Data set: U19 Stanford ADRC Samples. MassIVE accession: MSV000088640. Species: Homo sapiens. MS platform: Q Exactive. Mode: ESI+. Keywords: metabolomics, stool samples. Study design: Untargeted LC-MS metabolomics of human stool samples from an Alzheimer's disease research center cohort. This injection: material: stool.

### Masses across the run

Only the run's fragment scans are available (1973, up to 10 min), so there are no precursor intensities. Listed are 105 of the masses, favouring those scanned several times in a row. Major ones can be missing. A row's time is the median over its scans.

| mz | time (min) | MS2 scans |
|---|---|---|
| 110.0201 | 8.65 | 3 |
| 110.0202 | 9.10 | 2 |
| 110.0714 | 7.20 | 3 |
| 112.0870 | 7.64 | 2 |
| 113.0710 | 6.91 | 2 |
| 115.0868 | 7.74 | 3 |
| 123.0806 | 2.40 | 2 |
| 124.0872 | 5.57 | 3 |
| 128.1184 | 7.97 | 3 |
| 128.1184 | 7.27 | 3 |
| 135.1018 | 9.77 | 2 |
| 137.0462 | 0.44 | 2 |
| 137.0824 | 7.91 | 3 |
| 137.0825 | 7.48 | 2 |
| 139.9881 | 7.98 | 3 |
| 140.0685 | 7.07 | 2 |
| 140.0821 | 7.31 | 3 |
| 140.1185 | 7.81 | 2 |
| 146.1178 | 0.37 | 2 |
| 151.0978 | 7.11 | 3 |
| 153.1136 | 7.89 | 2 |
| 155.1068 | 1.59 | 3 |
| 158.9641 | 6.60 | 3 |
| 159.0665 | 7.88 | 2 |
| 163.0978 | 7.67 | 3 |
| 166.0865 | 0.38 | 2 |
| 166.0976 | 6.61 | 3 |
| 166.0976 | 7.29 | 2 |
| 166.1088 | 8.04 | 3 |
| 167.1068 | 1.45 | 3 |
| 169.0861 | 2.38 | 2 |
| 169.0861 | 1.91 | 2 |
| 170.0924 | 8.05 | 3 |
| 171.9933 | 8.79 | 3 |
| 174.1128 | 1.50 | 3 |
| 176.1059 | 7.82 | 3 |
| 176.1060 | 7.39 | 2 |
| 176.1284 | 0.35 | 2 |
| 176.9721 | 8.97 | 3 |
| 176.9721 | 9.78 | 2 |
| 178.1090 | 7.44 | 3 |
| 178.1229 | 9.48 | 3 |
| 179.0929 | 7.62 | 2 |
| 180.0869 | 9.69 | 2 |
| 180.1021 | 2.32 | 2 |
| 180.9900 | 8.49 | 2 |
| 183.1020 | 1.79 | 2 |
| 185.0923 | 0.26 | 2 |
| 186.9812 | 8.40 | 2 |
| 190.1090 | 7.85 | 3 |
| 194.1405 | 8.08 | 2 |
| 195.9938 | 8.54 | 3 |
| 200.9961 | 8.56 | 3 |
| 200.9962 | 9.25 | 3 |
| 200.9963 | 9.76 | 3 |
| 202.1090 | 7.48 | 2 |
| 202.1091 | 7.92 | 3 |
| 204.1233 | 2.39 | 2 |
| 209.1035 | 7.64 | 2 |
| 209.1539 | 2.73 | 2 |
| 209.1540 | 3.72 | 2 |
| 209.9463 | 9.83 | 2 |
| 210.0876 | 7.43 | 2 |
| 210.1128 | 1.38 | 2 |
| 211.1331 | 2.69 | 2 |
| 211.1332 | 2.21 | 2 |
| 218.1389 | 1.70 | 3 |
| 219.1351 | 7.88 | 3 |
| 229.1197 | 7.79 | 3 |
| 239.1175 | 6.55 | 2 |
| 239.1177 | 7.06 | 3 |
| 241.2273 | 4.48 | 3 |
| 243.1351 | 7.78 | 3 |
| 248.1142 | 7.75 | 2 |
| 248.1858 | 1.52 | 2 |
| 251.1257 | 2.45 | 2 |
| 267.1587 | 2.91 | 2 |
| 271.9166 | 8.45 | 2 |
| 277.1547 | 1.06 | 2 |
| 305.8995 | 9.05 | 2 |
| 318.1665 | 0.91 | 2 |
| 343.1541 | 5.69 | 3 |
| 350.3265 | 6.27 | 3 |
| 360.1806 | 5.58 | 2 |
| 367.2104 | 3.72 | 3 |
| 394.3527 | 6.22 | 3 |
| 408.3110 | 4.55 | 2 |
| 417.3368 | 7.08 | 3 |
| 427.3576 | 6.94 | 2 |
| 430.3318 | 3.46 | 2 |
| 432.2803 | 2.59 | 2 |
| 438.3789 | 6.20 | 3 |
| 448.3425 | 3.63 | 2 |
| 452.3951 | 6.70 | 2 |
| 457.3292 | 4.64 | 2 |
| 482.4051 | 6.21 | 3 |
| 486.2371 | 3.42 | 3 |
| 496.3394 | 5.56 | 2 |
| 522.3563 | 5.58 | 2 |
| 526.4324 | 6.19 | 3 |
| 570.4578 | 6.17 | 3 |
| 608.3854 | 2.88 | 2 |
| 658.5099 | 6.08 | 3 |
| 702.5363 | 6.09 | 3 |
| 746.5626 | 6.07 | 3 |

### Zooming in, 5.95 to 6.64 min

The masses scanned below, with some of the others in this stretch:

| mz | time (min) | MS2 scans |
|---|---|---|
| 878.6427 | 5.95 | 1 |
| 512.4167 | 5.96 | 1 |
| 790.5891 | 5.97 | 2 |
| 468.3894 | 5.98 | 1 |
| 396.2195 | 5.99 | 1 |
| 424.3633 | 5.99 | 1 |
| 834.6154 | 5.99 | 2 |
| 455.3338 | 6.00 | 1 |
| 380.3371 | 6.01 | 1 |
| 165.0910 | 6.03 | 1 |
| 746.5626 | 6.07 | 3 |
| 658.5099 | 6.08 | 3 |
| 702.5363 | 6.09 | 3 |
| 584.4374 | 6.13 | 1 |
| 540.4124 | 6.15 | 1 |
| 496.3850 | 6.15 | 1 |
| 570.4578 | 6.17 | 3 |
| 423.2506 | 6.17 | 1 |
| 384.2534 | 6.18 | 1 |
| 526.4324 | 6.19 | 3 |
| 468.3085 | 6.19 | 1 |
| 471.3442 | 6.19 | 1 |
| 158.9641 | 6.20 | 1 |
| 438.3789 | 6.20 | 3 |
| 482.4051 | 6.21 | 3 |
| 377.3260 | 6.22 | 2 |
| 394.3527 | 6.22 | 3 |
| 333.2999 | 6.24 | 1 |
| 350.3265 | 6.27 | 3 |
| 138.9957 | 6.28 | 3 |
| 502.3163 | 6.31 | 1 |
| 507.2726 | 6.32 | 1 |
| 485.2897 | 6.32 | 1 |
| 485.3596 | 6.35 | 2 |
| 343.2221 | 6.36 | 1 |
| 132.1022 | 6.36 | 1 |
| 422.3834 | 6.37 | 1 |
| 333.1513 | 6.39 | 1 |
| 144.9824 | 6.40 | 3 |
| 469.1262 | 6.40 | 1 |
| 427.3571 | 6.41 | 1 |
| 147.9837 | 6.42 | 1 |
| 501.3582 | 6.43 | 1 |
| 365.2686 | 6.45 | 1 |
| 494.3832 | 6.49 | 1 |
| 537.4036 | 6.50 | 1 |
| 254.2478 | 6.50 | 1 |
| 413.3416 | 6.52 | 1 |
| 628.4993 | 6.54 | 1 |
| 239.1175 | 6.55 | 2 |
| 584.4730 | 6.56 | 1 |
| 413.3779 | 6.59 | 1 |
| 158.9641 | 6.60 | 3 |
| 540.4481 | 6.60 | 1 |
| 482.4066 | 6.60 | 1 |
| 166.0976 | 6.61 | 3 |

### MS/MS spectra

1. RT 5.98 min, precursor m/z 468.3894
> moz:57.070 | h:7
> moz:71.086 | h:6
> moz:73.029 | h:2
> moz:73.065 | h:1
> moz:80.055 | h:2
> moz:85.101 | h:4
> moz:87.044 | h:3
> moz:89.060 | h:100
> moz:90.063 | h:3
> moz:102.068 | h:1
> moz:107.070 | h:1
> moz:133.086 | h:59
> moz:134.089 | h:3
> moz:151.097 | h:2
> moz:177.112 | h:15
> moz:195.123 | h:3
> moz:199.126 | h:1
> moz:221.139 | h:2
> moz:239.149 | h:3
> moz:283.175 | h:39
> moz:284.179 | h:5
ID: Ion C24H54NO7+, likely [M+NH4]+ of C24H50O7; structure open. Estimated probability 0.83. Likely class: Organooxygen compounds.
Peak assignments:
57.070 C4H9+
71.086 C5H11+
283.175 C12H27O7+ (loss of C12H27N)
Chance of each structure for C24H50O7 [M+NH4]+:
Hexaethylene glycol monododecyl ether, CCCCCCCCCCCCOCCOCCOCCOCCOCCOCCO 38%
CCCCCCCCCCC(C)OCCOCCOCCOCCOCCOCCO (in silico) 5%
not listed 57%

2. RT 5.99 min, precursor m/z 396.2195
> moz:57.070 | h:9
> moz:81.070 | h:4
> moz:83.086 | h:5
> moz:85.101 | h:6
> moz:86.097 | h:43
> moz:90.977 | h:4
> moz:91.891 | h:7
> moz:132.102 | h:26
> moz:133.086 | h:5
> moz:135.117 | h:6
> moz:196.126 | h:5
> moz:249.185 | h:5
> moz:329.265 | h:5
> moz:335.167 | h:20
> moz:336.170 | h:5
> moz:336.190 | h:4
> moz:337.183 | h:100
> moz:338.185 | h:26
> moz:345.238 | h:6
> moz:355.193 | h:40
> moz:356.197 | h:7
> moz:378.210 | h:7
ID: Low-mass fragments fit 135.117 C10H15+, 133.086 C6H13O3+, 132.102 C6H14NO2+, 86.097 C5H12N+, 85.101 C6H13+, 57.070 C4H9+. Commonly read as 86.097 (leucine or isoleucine immonium), though other structures fit. Candidate ion formulas, none certain: C21H34NO4S+ 0.28. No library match.

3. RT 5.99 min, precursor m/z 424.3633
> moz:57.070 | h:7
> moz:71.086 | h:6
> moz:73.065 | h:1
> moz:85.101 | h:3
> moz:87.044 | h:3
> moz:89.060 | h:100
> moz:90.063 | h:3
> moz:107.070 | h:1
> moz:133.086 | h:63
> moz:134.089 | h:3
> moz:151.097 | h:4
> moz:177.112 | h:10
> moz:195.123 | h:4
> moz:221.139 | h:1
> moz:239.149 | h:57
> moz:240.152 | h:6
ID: Likely Laureth-5, CCCCCCCCCCCCOCCOCCOCCOCCOCCO or a close isomer (C22H46O6, [M+NH4]+). Estimated probability 0.78. Likely class: Organooxygen compounds.
Peak assignments:
57.070 C4H9+
71.086 C5H11+
151.097 C6H15O4+
239.149 C10H23O6+ (loss of C12H27N)
Chance of each structure for C22H46O6 [M+NH4]+:
Laureth-5, CCCCCCCCCCCCOCCOCCOCCOCCOCCO 49%
CCCCCCCCCCC(C)OCCOCCOCCOCCOCCO 17%
CCCCCCCCCC(CC)OCCOCCOCCOCCOCCO 9%
CCCCCCCC(CCCC)OCCOCCOCCOCCOCCO 4%
not listed 21%

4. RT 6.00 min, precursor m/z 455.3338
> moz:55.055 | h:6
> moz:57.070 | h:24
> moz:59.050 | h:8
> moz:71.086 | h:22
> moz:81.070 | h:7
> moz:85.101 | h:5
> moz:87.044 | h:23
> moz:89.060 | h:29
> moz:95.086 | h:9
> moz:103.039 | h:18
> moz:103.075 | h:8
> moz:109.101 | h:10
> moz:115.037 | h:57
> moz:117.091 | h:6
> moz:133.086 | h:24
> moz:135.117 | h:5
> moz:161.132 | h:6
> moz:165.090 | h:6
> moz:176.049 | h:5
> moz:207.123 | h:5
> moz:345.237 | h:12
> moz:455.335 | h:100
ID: Ion C24H48NaO6+, likely [M+Na]+ of C24H48O6; structure open. Estimated probability 0.87. Likely class: Fatty Acyls. A better scan would help confirm this.
Peak assignments:
55.055 C4H7+
57.070 C4H9+
59.050 C3H7O+
71.086 C5H11+
81.070 C6H9+
85.101 C6H13+
87.044 C4H7O2+
95.086 C7H11+
103.039 C4H7O3+
103.075 C5H11O2+
109.101 C8H13+
115.037 C3H8NaO3+
117.091 C6H13O2+
135.117 C10H15+
161.132 C12H17+
207.123 C9H19O5+
455.335 precursor

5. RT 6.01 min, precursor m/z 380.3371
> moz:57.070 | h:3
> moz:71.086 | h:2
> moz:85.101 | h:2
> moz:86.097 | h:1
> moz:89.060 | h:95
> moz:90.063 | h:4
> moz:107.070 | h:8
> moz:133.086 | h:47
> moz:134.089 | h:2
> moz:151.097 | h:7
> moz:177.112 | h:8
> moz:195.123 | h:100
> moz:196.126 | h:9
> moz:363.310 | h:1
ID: [M+NH4]+ of C20H42O5; a weak lead is 3,6,9,12-Tetraoxatetracosan-1-ol, CCCCCCCCCCCCOCCOCCOCCOCCO or something close to it. Estimated probability 0.69. Likely class: Organooxygen compounds.
Peak assignments:
107.070 C4H11O3+
151.097 C6H15O4+
195.123 C8H19O5+ (loss of C12H27N)

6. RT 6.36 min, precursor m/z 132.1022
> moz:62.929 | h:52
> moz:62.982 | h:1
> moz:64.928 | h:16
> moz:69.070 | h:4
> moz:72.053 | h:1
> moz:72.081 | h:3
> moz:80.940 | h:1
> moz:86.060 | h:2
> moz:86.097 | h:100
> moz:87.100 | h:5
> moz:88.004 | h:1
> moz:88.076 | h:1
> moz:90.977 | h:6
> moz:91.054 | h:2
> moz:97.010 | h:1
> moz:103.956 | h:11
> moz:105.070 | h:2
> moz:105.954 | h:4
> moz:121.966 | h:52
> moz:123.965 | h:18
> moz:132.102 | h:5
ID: Ion C6H14NO2+, likely [M+H]+ of C6H13NO2; structure open. Much of the strong signal is not assigned to this ion.

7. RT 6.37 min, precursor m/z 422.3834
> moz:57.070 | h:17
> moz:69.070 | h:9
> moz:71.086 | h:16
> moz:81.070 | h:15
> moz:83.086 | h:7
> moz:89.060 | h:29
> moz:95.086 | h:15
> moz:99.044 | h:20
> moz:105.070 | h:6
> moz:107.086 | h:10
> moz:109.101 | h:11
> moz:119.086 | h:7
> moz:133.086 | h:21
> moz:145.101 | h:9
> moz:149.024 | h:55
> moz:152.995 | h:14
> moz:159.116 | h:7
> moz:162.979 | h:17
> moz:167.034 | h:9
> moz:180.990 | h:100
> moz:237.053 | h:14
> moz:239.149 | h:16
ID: Ion formula probably C23H52NO5+. A better scan would help confirm this.

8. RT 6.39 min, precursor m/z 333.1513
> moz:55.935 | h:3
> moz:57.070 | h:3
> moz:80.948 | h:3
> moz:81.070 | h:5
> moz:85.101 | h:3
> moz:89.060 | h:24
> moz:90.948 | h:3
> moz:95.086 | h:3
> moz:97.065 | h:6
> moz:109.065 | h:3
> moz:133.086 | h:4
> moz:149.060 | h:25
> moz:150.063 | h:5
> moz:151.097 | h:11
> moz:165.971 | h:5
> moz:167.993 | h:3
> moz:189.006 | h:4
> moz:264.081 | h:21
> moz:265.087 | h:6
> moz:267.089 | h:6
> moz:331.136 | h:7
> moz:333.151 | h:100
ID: Low-mass fragments fit 109.065 C7H9O+, 97.065 C6H9O+, 95.086 C7H11+, 89.060 C4H9O2+, 85.101 C6H13+, 81.070 C6H9+, 57.070 C4H9+. Commonly read as 89.060 (polyethylene glycol unit), though other structures fit. No confident formula. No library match.

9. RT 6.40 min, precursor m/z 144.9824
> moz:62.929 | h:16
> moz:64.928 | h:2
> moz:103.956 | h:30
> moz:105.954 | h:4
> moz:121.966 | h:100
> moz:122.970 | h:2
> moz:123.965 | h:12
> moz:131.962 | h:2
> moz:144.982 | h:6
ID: Likely inorganic or metal-containing ion. Estimated probability 0.80.

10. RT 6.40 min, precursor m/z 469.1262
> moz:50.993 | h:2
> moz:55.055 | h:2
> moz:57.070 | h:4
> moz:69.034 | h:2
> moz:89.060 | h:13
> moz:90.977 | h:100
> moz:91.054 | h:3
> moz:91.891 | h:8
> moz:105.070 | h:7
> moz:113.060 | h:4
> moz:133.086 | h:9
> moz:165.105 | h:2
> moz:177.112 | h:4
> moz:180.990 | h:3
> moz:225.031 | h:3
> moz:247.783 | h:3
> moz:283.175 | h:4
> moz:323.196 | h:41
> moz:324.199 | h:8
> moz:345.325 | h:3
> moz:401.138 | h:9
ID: Low-mass fragments fit 133.086 C6H13O3+, 105.070 C8H9+, 89.060 C4H9O2+. No confident formula. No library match.

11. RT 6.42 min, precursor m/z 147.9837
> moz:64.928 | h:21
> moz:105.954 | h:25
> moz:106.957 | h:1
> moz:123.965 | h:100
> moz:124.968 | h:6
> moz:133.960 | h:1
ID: Likely inorganic or metal-containing ion. Estimated probability 0.80.

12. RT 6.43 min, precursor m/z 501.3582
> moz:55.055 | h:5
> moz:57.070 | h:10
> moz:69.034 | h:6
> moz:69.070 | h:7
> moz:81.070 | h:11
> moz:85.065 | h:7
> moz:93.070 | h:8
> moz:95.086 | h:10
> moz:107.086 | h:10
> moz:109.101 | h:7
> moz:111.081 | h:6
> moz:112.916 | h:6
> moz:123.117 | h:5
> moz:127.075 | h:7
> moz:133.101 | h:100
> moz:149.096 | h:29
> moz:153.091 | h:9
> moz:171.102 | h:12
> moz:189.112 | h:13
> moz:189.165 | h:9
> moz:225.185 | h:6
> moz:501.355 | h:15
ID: Candidate ion formulas, none certain: C31H49O5+ 0.86. If C31H49O5+: assigned ions: 225.185 C14H25O2+, 189.165 C14H21+, 189.112 C9H17O4+, 171.102 C9H15O3+, 153.091 C9H13O2+, 149.096 C10H13O+, 133.101 C10H13+, 127.075 C7H11O2+, 123.117 C9H15+, 111.081 C7H11O+, 109.101 C8H13+, 107.086 C8H11+, 95.086 C7H11+, 93.070 C7H9+, 85.065 C5H9O+, 81.070 C6H9+, 69.070 C5H9+, 69.034 C4H5O+, 57.070 C4H9+, 55.055 C4H7+. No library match.

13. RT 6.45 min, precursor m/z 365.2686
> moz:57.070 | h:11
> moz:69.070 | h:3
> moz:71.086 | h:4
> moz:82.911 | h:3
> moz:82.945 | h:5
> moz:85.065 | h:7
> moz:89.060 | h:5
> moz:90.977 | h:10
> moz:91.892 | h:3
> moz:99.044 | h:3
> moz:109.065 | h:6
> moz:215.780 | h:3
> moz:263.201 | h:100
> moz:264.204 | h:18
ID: Ion C22H37O4+, likely [M+H]+ of C22H36O4; structure open. Estimated probability 0.74.
Peak assignments:
57.070 C4H9+
85.065 C5H9O+
109.065 C7H9O+
263.201 C17H27O2+ (loss of C5H10O2)

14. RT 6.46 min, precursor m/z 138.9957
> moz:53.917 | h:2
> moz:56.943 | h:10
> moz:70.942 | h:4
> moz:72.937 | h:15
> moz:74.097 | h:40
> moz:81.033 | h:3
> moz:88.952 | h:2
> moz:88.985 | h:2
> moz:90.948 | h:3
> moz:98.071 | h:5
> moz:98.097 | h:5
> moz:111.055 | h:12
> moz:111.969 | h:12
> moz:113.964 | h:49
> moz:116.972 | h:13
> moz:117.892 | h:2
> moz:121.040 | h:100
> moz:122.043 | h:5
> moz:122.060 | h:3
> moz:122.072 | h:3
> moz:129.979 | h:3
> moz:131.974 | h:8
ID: Likely inorganic or metal-containing ion. A better scan would help confirm this. Estimated probability 0.78.

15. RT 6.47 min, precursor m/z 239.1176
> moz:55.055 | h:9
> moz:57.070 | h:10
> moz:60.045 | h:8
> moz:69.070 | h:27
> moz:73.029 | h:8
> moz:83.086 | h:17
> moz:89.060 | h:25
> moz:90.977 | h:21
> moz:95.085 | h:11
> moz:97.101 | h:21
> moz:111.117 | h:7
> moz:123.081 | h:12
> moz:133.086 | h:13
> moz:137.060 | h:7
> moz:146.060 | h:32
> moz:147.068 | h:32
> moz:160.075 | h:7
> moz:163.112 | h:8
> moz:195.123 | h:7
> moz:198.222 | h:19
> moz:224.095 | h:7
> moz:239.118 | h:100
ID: Ion formula probably C15H15N2O+. The call may need more than this one scan.

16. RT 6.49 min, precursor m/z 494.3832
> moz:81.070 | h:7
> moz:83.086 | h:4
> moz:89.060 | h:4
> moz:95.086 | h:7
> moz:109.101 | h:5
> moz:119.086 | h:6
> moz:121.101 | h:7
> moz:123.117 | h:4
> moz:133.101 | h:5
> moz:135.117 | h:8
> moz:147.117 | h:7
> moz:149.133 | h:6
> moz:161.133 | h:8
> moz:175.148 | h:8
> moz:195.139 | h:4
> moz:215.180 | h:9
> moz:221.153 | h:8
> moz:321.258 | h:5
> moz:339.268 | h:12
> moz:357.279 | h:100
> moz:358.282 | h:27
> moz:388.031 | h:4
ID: Ion C29H52NO5+, likely [M+NH4]+ of C29H48O5; structure open. Much of the strong signal is not assigned to this ion.

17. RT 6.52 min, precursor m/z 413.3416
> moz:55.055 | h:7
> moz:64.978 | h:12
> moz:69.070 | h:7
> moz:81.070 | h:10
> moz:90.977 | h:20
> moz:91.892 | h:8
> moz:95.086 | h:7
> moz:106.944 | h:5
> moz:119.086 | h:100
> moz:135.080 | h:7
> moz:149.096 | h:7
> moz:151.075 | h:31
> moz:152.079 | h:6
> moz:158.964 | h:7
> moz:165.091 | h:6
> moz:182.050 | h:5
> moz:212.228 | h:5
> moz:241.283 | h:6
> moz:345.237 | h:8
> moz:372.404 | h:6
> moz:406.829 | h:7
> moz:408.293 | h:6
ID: Ion C28H45O2+, likely [M+H]+ of C28H44O2; structure open. Estimated probability 0.78. Likely class: Prenol lipids.
Peak assignments:
55.055 C4H7+
69.070 C5H9+
81.070 C6H9+
95.086 C7H11+
119.086 C9H11+
135.080 C9H11O+
149.096 C10H13O+
151.075 C9H11O2+
165.091 C10H13O2+
Chance of each structure for C28H44O2 [M+H]+:
CC(C)=CCCC(C)CCCC(C)=CCCC1(C)CCc2cc(O)c(C)c(C)c2O1 23%
CC(=CCCC1(C)CCc2c(C)c(O)cc(C)c2O1)CCC=C(C)CCCC(C)C 21%
C=CC(C(C)CCC=C(C)CCCC(C)C)C1(C)CCc2c(C)c(O)cc(C)c2O1 4%
not listed 52%

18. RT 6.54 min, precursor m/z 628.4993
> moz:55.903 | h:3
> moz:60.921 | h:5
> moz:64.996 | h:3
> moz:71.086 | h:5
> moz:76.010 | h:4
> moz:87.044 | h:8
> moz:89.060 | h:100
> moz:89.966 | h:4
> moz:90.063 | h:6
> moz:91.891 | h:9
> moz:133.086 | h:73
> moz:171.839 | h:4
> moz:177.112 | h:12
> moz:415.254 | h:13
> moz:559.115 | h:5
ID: [M+NH4]+ of C32H66O10; a weak lead is CCCCCCCCCCCCCCOCCOCCOCCOCCOCCOCCOCCOCCOCCO or something close to it. Estimated probability 0.65. Likely class: Organooxygen compounds.
Peak assignments:
71.086 C5H11+
87.044 C4H7O2+
89.060 C4H9O2+
133.086 C6H13O3+
177.112 C8H17O4+
415.254 C18H39O10+

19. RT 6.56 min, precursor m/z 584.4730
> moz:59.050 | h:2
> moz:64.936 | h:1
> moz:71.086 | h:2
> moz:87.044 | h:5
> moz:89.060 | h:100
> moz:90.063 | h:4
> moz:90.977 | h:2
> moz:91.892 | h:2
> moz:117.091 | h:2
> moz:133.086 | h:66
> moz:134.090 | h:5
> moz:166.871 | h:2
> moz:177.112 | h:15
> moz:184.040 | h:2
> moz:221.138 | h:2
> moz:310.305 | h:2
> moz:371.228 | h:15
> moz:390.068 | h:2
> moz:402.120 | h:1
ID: [M+NH4]+ of C30H62O9; a weak lead is CCCCCCCCCCCCCCOCCOCCOCCOCCOCCOCCOCCOCCO or something close to it. Estimated probability 0.60. Likely class: Organooxygen compounds.
Peak assignments:
87.044 C4H7O2+
89.060 C4H9O2+
133.086 C6H13O3+
177.112 C8H17O4+
371.228 C16H35O9+

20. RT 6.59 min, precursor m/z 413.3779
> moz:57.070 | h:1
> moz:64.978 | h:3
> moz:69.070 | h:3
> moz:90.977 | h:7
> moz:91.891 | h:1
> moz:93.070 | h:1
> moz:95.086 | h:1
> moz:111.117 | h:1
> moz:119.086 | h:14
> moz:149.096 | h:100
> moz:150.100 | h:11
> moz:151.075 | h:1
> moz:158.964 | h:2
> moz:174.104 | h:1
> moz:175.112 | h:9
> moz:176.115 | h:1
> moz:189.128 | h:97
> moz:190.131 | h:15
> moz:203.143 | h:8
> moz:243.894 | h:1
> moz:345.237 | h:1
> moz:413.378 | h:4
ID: [M+H-H2O]+ of C29H50O2; a weak lead is alpha-Tocopherol, Cc1c(C)c2c(c(C)c1O)CCC(C)(CCCC(C)CCCC(C)CCCC(C)C)O2 or something close to it. Estimated probability 0.60. Likely class: Prenol lipids.
Peak assignments:
119.086 C9H11+
149.096 C10H13O+
175.112 C12H15O+
189.128 C13H17O+
203.143 C14H19O+
413.378 precursor

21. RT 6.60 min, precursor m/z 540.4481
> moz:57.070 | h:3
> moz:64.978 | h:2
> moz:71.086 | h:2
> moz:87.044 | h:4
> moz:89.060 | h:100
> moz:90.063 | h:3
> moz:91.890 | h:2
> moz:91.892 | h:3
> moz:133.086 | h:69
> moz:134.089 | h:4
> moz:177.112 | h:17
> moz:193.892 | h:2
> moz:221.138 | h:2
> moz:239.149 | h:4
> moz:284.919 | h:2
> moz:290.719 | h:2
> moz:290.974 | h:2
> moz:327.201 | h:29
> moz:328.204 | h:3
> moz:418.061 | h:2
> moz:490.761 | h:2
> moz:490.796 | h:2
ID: [M+NH4]+ of C28H58O8; a weak lead is CCCCCCCCCCCCCCOCCOCCOCCOCCOCCOCCOCCO or something close to it. Estimated probability 0.59. Likely class: Organooxygen compounds.
Peak assignments:
87.044 C4H7O2+
327.201 C14H31O8+

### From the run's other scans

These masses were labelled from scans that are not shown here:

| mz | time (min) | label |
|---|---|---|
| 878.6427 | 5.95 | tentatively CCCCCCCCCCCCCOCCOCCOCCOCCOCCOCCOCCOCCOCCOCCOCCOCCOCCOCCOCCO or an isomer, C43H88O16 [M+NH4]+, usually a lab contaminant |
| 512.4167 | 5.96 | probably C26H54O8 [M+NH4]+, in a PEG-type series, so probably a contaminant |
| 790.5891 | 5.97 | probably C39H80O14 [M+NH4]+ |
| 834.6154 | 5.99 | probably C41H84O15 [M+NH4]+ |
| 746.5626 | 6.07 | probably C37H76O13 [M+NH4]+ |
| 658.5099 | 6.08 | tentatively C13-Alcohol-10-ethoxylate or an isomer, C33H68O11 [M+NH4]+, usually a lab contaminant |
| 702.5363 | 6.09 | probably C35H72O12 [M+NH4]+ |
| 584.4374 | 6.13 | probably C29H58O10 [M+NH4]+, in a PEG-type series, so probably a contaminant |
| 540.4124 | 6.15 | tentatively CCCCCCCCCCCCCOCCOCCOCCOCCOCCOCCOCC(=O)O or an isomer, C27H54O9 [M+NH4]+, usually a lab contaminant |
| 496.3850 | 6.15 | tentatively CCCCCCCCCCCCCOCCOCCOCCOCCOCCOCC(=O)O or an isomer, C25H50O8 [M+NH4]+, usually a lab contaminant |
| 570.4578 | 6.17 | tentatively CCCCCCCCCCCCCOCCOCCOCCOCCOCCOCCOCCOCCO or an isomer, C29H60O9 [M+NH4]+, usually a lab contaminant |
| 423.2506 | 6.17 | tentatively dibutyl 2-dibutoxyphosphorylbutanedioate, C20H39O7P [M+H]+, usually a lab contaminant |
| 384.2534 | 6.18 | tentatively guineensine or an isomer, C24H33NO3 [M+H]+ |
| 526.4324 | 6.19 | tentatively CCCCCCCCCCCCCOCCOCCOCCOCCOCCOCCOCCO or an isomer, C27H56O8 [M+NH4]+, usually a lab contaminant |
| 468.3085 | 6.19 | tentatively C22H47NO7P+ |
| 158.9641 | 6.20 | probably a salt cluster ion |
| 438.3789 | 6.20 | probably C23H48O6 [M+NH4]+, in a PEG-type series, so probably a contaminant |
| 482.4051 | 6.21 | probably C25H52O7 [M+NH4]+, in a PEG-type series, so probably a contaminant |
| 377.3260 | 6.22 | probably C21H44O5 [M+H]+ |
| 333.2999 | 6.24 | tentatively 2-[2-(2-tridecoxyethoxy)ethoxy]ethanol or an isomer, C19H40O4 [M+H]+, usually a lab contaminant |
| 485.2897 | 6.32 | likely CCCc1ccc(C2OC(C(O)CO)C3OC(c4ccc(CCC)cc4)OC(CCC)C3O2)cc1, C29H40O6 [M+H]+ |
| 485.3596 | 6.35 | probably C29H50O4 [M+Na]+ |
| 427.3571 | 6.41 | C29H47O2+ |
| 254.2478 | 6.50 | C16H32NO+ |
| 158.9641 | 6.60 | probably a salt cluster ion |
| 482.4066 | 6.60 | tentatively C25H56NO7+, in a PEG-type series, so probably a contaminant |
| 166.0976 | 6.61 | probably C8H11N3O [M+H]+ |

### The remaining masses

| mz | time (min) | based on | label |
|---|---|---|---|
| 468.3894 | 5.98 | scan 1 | probably C24H50O7 [M+NH4]+, in a PEG-type series, so probably a contaminant |
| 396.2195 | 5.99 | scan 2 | unknown |
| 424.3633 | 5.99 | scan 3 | likely Laureth-5 or an isomer, C22H46O6 [M+NH4]+, usually a lab contaminant |
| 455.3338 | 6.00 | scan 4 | probably C24H48O6 [M+Na]+ |
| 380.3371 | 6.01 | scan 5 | tentatively 3,6,9,12-Tetraoxatetracosan-1-ol or an isomer, C20H42O5 [M+NH4]+, usually a lab contaminant |
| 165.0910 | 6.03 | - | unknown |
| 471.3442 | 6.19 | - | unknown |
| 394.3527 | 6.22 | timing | probably [M+NH4]+ of the molecule that gives 377.3260 (C21H44O5) |
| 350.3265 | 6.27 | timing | probably [M+NH4]+ of the molecule that gives 333.2999 (tentatively 2-[2-(2-tridecoxyethoxy)ethoxy]ethanol or an isomer), usually a lab contaminant |
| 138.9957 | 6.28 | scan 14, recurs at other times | probably an inorganic or metal-containing ion (perhaps background, or a peak's tail) |
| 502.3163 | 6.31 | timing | probably [M+NH4]+ of the molecule that gives 485.2897 (C29H40O6) |
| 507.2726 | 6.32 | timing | probably [M+Na]+ of the molecule that gives 485.2897 (C29H40O6) |
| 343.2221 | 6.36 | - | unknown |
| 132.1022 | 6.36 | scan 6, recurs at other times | probably C6H13NO2 [M+H]+ (the spectrum may be mixed) (perhaps background, or a peak's tail) |
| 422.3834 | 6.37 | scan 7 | tentatively C23H52NO5+ |
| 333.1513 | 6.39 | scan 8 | unknown |
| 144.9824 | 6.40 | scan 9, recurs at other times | probably an inorganic or metal-containing ion (perhaps background, or a peak's tail) |
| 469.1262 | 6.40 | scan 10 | unknown |
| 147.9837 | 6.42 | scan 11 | probably an inorganic or metal-containing ion |
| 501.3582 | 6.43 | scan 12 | unknown |
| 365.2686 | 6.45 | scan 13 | probably C22H36O4 [M+H]+ |
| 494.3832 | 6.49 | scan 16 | probably C29H48O5 [M+NH4]+ (the spectrum may be mixed) |
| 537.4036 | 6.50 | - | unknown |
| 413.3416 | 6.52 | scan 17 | probably C28H44O2 [M+H]+ |
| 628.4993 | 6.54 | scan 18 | tentatively CCCCCCCCCCCCCCOCCOCCOCCOCCOCCOCCOCCOCCOCCO or an isomer, C32H66O10 [M+NH4]+, usually a lab contaminant |
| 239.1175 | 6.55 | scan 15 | tentatively C15H15N2O+ |
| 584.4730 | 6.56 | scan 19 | tentatively CCCCCCCCCCCCCCOCCOCCOCCOCCOCCOCCOCCOCCO or an isomer, C30H62O9 [M+NH4]+, usually a lab contaminant |
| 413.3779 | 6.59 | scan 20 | tentatively alpha-Tocopherol or an isomer, C29H50O2 [M+H-H2O]+ |
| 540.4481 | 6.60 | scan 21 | tentatively CCCCCCCCCCCCCCOCCOCCOCCOCCOCCOCCOCCO or an isomer, C28H58O8 [M+NH4]+, usually a lab contaminant |

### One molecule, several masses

- At 6.22 min, 2 masses probably come from one molecule, C21H44O5: 377.3260 [M+H]+ and 394.3527 [M+NH4]+.
- At 6.24 min, 2 masses probably come from one molecule, tentatively 2-[2-(2-tridecoxyethoxy)ethoxy]ethanol or an isomer (C19H40O4), usually a lab contaminant: 333.2999 [M+H]+ and 350.3265 [M+NH4]+.
- At 6.32 min, 3 masses probably come from one molecule, likely CCCc1ccc(C2OC(C(O)CO)C3OC(c4ccc(CCC)cc4)OC(CCC)C3O2)cc1 (C29H40O6): 485.2897 [M+H]+, 507.2726 [M+Na]+ and 502.3163 [M+NH4]+.